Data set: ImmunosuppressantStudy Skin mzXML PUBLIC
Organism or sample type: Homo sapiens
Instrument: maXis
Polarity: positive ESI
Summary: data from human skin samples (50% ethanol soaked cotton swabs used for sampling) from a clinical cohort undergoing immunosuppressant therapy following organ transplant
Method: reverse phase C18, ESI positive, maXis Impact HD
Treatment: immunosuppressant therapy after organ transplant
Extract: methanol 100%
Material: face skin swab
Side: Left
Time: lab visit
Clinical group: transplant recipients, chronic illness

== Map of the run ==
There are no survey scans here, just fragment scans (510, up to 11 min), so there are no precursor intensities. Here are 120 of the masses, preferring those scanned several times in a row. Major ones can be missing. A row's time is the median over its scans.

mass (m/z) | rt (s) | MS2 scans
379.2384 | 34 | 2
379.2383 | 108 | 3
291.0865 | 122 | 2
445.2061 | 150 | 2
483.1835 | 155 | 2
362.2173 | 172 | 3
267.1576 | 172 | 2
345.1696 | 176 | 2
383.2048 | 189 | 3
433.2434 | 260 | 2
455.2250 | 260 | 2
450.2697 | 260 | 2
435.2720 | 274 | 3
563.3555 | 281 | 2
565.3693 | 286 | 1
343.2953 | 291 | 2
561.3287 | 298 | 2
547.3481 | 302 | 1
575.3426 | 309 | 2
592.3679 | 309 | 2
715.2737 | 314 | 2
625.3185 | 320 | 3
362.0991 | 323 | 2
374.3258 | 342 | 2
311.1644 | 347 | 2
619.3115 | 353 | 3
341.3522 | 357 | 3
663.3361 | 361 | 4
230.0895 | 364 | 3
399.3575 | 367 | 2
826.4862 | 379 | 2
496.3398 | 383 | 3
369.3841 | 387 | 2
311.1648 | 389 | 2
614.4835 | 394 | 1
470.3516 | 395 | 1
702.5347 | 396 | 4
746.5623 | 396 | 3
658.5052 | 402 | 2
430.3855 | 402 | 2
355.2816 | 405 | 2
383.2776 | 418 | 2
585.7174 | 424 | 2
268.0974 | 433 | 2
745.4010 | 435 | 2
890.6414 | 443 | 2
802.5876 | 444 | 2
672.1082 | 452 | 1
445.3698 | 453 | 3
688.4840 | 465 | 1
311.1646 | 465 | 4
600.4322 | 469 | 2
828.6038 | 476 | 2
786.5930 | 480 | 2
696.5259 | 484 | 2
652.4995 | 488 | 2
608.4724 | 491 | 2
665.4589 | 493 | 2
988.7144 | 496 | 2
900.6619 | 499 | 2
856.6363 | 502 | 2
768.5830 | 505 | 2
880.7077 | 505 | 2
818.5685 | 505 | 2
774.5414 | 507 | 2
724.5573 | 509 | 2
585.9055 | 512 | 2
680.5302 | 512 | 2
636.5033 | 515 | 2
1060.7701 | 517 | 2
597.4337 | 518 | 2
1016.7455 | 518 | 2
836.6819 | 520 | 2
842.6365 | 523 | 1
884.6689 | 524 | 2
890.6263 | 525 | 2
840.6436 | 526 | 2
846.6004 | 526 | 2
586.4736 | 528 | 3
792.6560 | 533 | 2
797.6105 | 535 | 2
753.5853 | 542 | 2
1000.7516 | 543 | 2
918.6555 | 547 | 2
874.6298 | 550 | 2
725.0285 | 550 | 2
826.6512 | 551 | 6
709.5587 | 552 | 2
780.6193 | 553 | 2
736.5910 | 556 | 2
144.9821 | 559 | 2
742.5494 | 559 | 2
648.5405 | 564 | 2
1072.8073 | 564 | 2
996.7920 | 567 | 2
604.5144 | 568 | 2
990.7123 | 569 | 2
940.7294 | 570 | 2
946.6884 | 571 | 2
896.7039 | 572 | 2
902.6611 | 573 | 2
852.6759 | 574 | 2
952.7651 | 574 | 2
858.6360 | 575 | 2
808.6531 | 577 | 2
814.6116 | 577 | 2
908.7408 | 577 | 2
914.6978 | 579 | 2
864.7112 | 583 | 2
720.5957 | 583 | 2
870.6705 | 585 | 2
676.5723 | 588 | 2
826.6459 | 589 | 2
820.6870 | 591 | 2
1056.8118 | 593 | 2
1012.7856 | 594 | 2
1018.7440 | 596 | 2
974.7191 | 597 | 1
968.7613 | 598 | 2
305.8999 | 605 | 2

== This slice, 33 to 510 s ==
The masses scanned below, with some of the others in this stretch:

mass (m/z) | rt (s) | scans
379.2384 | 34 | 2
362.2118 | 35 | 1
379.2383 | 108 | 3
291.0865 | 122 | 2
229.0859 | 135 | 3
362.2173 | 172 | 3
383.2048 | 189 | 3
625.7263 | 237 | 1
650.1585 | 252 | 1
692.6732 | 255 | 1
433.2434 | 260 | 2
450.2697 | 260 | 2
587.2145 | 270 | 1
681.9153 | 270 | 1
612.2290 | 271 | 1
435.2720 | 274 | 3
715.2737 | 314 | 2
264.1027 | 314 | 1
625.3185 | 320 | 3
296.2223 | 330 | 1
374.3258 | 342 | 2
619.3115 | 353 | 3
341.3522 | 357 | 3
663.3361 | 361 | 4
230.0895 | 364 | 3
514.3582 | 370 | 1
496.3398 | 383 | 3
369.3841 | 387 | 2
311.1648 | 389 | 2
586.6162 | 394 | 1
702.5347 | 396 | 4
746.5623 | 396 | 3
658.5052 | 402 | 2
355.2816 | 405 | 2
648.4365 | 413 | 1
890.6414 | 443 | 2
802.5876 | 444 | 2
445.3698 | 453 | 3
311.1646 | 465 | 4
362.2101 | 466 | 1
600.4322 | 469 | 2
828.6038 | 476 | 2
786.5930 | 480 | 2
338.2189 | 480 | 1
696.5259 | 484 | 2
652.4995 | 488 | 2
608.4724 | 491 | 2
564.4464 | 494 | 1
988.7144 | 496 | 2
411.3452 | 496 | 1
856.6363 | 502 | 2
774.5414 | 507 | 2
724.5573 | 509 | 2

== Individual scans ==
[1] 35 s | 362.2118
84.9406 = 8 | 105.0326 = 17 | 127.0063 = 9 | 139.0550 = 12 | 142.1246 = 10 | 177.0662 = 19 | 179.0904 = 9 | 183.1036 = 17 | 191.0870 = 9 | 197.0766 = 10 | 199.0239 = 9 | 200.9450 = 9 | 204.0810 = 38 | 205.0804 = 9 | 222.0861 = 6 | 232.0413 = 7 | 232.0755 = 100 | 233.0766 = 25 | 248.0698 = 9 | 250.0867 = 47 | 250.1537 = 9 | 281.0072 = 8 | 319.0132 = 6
[M+H]+ of C24H27NO2; best candidate, uncertain: Octocrylene, CCCCC(CC)COC(=O)C(C#N)=C(c1ccccc1)c1ccccc1. This ion alone may not settle the call.
Peak assignments:
  250.0867 = C16H12NO2+
  248.0698 = C16H10NO2+
  232.0755 = C16H10NO+
  204.0810 = C15H10N+
  183.1036 = C13H13N+•
  139.0550 = C11H7+
  105.0326 = C7H5O+

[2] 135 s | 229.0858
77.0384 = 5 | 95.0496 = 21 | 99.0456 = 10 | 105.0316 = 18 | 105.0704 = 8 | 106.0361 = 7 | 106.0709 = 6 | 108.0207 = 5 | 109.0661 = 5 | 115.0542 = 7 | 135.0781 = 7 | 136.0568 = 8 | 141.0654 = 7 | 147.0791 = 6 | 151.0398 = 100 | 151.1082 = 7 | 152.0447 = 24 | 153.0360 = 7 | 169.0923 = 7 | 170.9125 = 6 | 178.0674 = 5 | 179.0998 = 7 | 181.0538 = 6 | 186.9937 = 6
Tentatively oxybenzone, COc1ccc(C(=O)c2ccccc2)c(O)c1 or a related isomer (C14H12O3, [M+H]+). Likely class: Benzene and substituted derivatives.
Possible structures for C14H12O3 [M+H]+ (probability):
  oxybenzone, COc1ccc(C(=O)c2ccccc2)c(O)c1, p=13%
  Salicylic acid p-tolyl ester, Cc1ccc(OC(=O)c2ccccc2O)cc1, p=5%
  other, p=82%
Peak assignments:
  151.0398 = C8H7O3+ loss of C6H6
  115.0542 = C9H7+
  105.0704 = C8H9+
  95.0496 = C6H7O+
  77.0384 = C6H5+

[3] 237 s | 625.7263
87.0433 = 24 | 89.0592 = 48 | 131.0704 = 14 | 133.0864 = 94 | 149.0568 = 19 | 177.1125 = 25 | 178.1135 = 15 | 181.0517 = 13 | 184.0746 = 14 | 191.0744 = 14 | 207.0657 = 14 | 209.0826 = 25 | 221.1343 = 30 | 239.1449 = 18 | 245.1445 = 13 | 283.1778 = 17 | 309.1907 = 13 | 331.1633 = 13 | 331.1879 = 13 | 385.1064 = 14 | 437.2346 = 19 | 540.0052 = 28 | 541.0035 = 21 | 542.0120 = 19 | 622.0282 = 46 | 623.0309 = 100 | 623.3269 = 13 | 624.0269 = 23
Low-mass fragments fit 133.0864 C6H13O3+, 89.0592 C4H9O2+, 87.0433 C4H7O2+. Possible markers: 133.0864 (polyethylene glycol unit), 89.0592 (polyethylene glycol unit).

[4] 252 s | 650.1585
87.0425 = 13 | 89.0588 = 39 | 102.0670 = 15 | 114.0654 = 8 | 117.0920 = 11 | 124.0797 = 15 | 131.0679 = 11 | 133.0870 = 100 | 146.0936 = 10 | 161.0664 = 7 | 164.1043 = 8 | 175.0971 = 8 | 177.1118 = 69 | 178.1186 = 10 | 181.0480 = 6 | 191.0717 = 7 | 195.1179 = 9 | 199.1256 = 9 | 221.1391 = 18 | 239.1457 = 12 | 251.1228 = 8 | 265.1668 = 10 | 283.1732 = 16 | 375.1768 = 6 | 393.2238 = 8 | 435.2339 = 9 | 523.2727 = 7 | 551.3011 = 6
Low-mass fragments fit 133.0870 C6H13O3+, 117.0920 C6H13O2+, 114.0654 C4H8N3O+, 89.0588 C4H9O2+. Possible markers: 133.0870 (polyethylene glycol unit), 89.0588 (polyethylene glycol unit).

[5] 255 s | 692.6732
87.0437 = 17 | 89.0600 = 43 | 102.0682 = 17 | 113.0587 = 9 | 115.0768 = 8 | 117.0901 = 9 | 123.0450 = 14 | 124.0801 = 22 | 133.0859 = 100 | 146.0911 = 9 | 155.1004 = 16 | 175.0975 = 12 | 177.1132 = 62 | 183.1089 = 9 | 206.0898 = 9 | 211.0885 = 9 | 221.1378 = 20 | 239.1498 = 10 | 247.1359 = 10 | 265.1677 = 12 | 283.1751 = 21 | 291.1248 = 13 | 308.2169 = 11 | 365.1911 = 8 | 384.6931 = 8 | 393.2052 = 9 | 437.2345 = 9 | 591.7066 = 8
Low-mass fragments fit 123.0450 C7H7O2+, 89.0600 C4H9O2+, 87.0437 C4H7O2+. Possible markers: 89.0600 (polyethylene glycol unit).

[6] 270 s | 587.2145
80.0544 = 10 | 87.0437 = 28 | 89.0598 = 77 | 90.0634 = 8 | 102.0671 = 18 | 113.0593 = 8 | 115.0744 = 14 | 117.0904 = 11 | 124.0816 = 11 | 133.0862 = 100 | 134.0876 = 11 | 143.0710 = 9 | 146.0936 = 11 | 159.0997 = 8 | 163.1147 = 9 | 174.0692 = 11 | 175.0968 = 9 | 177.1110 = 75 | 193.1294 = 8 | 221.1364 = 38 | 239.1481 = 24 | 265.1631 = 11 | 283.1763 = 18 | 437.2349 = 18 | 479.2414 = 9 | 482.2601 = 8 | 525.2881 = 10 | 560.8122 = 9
Low-mass fragments fit 143.0710 C7H11O3+, 89.0598 C4H9O2+, 87.0437 C4H7O2+. Possible markers: 89.0598 (polyethylene glycol unit).

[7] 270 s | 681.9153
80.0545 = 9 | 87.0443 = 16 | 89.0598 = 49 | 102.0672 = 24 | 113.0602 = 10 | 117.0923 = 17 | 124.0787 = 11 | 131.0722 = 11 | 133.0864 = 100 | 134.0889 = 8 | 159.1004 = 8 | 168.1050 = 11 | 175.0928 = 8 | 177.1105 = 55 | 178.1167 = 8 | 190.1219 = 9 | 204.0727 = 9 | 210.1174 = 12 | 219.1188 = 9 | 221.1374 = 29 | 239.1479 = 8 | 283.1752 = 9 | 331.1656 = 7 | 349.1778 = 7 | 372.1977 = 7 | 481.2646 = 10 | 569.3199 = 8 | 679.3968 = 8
Low-mass fragments fit 133.0864 C6H13O3+, 113.0602 C6H9O2+, 89.0598 C4H9O2+, 87.0443 C4H7O2+. Possible markers: 133.0864 (polyethylene glycol unit), 89.0598 (polyethylene glycol unit).

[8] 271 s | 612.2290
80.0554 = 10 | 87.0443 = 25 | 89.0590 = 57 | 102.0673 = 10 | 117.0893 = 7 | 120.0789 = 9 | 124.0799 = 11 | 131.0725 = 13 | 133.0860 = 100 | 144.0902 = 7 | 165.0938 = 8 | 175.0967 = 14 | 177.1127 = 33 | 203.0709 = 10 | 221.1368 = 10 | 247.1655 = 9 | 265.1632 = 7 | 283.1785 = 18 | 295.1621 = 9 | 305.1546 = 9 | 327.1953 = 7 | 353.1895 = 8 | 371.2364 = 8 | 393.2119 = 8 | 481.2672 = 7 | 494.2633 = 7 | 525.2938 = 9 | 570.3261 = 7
Low-mass fragments fit 89.0590 C4H9O2+, 87.0443 C4H7O2+. Possible markers: 89.0590 (polyethylene glycol unit).

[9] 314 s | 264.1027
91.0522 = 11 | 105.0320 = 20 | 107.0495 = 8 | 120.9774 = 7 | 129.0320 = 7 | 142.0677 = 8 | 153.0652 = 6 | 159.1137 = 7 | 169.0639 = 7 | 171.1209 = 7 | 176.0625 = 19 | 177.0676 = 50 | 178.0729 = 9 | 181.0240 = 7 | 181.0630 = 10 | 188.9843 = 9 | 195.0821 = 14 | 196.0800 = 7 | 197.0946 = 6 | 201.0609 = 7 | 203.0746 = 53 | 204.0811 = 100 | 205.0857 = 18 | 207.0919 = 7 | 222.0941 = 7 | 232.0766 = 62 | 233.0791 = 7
Mass differences fit CH4O to 232.0766, C2H4O2 to 204.0811. Ranked ion formulas (unconfirmed): C14H15FNO3+ 0.09.

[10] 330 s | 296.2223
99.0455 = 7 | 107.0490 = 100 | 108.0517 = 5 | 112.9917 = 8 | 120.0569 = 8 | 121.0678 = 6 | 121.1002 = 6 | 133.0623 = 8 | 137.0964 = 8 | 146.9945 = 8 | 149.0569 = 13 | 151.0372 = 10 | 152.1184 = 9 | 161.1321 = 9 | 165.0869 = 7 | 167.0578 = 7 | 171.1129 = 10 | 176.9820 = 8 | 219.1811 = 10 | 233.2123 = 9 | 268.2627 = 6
Tentative composition C17H30NO3+.
Peak assignments:
  161.1321 = C12H17+
  137.0964 = C9H13O+
  107.0490 = C7H7O+

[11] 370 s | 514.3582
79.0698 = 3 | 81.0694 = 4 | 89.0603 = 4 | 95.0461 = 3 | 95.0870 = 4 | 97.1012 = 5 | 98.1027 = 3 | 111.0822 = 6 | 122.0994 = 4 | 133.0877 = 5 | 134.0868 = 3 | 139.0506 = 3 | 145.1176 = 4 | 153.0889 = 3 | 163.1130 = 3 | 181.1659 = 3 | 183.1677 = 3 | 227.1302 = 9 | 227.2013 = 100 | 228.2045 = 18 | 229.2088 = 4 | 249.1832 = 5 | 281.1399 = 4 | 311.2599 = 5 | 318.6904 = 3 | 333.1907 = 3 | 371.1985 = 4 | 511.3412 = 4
Tentative composition C24H52NO10+. The call may need more than this one scan.
Possible structures for C24H48O10 [M+NH4]+ (probability):
  CCCCC(CC)C(=O)OCCOCCOCCOCCOCCOCCOCCOCCO, p=6%
  CCCCCCCC(=O)OCCOCCOCCOCCOCCOCCOCCOCCO, p=5%
  other, p=89%
Peak assignments:
  227.2013 = C14H27O2+
  97.1012 = C7H13+

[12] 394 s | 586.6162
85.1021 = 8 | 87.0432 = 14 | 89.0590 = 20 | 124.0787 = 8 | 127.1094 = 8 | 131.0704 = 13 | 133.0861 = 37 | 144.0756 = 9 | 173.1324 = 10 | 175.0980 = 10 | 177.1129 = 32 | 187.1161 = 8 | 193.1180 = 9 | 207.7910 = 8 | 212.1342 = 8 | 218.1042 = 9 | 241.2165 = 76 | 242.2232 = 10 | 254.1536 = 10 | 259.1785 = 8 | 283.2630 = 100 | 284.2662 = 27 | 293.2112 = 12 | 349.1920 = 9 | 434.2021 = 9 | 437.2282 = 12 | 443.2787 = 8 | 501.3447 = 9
Low-mass fragments fit 173.1324 C13H17+, 89.0590 C4H9O2+, 87.0432 C4H7O2+, 85.1021 C6H13+. Possible markers: 89.0590 (polyethylene glycol unit).

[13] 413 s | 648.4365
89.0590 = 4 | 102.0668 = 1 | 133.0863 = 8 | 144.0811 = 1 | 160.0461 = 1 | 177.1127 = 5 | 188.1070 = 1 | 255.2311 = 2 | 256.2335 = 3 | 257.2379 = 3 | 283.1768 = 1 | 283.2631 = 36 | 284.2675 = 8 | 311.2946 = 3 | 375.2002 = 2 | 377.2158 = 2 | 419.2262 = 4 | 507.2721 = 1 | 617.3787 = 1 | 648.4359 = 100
Low-mass fragments fit 133.0863 C6H13O3+, 89.0590 C4H9O2+. Possible markers: 133.0863 (polyethylene glycol unit).

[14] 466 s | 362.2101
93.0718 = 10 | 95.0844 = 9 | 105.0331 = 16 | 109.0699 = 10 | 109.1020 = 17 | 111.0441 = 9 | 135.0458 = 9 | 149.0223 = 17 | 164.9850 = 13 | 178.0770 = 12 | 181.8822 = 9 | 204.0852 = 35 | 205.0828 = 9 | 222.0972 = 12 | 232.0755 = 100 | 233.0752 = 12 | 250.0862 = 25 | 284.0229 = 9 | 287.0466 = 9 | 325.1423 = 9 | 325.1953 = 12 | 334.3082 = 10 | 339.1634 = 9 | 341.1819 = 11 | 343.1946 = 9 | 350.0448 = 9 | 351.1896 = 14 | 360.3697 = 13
[M+H]+ of C24H27NO2; best candidate, uncertain: Octocrylene, CCCCC(CC)COC(=O)C(C#N)=C(c1ccccc1)c1ccccc1. Likely class: Benzene and substituted derivatives.
Possible structures for C24H27NO2 [M+H]+ (probability):
  Octocrylene, CCCCC(CC)COC(=O)C(C#N)=C(c1ccccc1)c1ccccc1, p=56%
  2-ethylhexyl (Z)-3-cyano-2,3-diphenylprop-2-enoate, CCCCC(CC)COC(=O)C(=C(C#N)c1ccccc1)c1ccccc1, p=4%
  other, p=40%
Peak assignments:
  250.0862 = C16H12NO2+
  232.0755 = C16H10NO+
  178.0770 = C14H10+•
  111.0441 = C6H7O2+
  109.1020 = C8H13+
  105.0331 = C7H5O+

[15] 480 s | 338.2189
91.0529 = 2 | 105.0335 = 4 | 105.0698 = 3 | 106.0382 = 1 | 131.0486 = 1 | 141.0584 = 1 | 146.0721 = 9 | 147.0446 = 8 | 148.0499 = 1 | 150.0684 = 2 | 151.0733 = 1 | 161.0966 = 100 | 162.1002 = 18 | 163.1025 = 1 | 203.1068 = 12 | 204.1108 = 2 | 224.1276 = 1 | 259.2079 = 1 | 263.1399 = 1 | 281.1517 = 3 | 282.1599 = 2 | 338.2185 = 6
Unknown.

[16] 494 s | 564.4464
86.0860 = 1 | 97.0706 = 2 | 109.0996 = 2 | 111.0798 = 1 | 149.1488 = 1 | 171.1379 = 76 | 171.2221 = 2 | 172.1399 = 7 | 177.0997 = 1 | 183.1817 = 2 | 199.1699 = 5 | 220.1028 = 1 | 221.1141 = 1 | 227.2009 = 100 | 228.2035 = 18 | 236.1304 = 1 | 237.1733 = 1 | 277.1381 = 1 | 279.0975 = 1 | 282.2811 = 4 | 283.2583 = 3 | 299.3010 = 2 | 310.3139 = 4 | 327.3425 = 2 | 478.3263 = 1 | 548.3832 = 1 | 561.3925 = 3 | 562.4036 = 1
Ranked ion formulas (unconfirmed): C30H62NO8+ 0.48.

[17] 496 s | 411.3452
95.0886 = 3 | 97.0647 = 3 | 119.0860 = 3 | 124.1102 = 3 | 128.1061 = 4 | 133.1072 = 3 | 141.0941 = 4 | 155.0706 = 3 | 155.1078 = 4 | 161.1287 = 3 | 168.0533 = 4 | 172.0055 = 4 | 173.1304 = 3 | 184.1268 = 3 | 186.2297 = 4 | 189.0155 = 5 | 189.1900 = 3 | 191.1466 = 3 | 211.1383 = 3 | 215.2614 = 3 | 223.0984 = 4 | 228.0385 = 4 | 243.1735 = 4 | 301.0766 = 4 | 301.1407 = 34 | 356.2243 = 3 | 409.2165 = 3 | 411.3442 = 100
Low-mass fragments fit 155.0706 C8H11O3+, 119.0860 C9H11+.

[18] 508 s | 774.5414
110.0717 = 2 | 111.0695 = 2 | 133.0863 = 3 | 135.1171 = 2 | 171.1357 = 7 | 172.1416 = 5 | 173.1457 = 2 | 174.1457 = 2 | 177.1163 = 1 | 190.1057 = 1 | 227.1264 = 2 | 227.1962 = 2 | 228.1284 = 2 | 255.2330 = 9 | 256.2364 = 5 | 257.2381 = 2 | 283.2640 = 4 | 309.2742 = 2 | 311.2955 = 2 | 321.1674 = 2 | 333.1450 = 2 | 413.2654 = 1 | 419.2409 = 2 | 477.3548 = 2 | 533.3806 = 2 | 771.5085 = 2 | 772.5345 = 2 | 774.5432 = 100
Low-mass fragments fit 135.1171 C10H15+, 133.0863 C6H13O3+. Possible markers: 133.0863 (polyethylene glycol unit).

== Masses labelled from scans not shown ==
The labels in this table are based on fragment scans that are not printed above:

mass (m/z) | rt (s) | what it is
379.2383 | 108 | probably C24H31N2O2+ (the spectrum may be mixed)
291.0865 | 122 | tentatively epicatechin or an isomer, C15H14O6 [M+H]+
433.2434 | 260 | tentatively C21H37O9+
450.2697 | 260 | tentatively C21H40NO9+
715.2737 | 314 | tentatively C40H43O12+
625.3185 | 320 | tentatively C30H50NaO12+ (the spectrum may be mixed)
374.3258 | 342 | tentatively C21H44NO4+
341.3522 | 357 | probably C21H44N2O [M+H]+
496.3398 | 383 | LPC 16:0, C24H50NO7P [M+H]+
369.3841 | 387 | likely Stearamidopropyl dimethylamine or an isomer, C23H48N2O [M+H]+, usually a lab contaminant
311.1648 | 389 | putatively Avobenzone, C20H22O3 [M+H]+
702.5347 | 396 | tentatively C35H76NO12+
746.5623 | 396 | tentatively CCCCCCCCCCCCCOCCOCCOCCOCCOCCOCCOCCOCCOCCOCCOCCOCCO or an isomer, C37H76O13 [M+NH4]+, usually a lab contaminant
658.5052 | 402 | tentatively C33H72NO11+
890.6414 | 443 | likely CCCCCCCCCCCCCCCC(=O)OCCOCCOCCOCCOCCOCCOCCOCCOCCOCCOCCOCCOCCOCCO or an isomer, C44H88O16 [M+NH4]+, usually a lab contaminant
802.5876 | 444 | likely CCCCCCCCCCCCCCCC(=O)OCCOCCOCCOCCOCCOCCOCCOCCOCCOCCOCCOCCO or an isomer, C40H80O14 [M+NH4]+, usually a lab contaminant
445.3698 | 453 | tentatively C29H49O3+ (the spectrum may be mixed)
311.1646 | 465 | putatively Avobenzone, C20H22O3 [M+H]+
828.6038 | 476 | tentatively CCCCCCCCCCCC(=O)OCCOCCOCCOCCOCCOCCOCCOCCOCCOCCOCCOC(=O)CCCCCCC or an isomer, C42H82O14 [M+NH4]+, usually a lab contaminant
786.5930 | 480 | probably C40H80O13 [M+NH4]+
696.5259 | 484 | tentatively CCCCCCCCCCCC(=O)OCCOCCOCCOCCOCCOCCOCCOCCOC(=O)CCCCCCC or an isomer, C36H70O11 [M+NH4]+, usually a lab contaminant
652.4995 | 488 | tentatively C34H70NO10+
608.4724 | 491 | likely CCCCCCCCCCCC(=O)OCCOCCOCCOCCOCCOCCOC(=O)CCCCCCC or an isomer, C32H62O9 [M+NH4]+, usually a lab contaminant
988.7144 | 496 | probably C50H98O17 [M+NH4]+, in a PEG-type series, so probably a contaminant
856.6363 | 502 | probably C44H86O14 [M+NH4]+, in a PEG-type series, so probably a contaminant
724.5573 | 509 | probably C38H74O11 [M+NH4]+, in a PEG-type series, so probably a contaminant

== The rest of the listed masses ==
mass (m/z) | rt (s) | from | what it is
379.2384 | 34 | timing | probably [M+NH4]+ of the molecule that gives 362.2118 (tentatively Octocrylene), usually a lab contaminant
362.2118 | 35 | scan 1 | tentatively Octocrylene, C24H27NO2 [M+H]+, usually a lab contaminant
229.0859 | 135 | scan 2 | tentatively oxybenzone or an isomer, C14H12O3 [M+H]+
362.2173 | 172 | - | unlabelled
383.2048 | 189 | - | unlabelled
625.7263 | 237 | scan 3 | unlabelled
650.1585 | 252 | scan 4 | unlabelled
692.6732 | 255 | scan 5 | unlabelled
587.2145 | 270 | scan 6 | unlabelled
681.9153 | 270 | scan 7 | unlabelled
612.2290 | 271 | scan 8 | unlabelled
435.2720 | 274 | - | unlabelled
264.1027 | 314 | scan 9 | unlabelled
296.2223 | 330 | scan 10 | tentatively C17H30NO3+
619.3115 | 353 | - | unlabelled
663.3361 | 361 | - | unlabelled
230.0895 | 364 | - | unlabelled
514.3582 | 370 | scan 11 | tentatively C24H52NO10+
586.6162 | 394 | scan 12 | unlabelled
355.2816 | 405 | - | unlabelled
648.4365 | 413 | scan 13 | unlabelled
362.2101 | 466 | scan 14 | tentatively Octocrylene, C24H27NO2 [M+H]+, usually a lab contaminant
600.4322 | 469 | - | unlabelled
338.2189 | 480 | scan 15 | unlabelled
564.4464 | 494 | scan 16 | unlabelled
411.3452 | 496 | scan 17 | unlabelled
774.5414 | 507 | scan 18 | unlabelled

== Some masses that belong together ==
- At 35 s, 2 masses probably come from one molecule, tentatively Octocrylene (C24H27NO2), usually a lab contaminant: 362.2118 [M+H]+ and 379.2384 [M+NH4]+.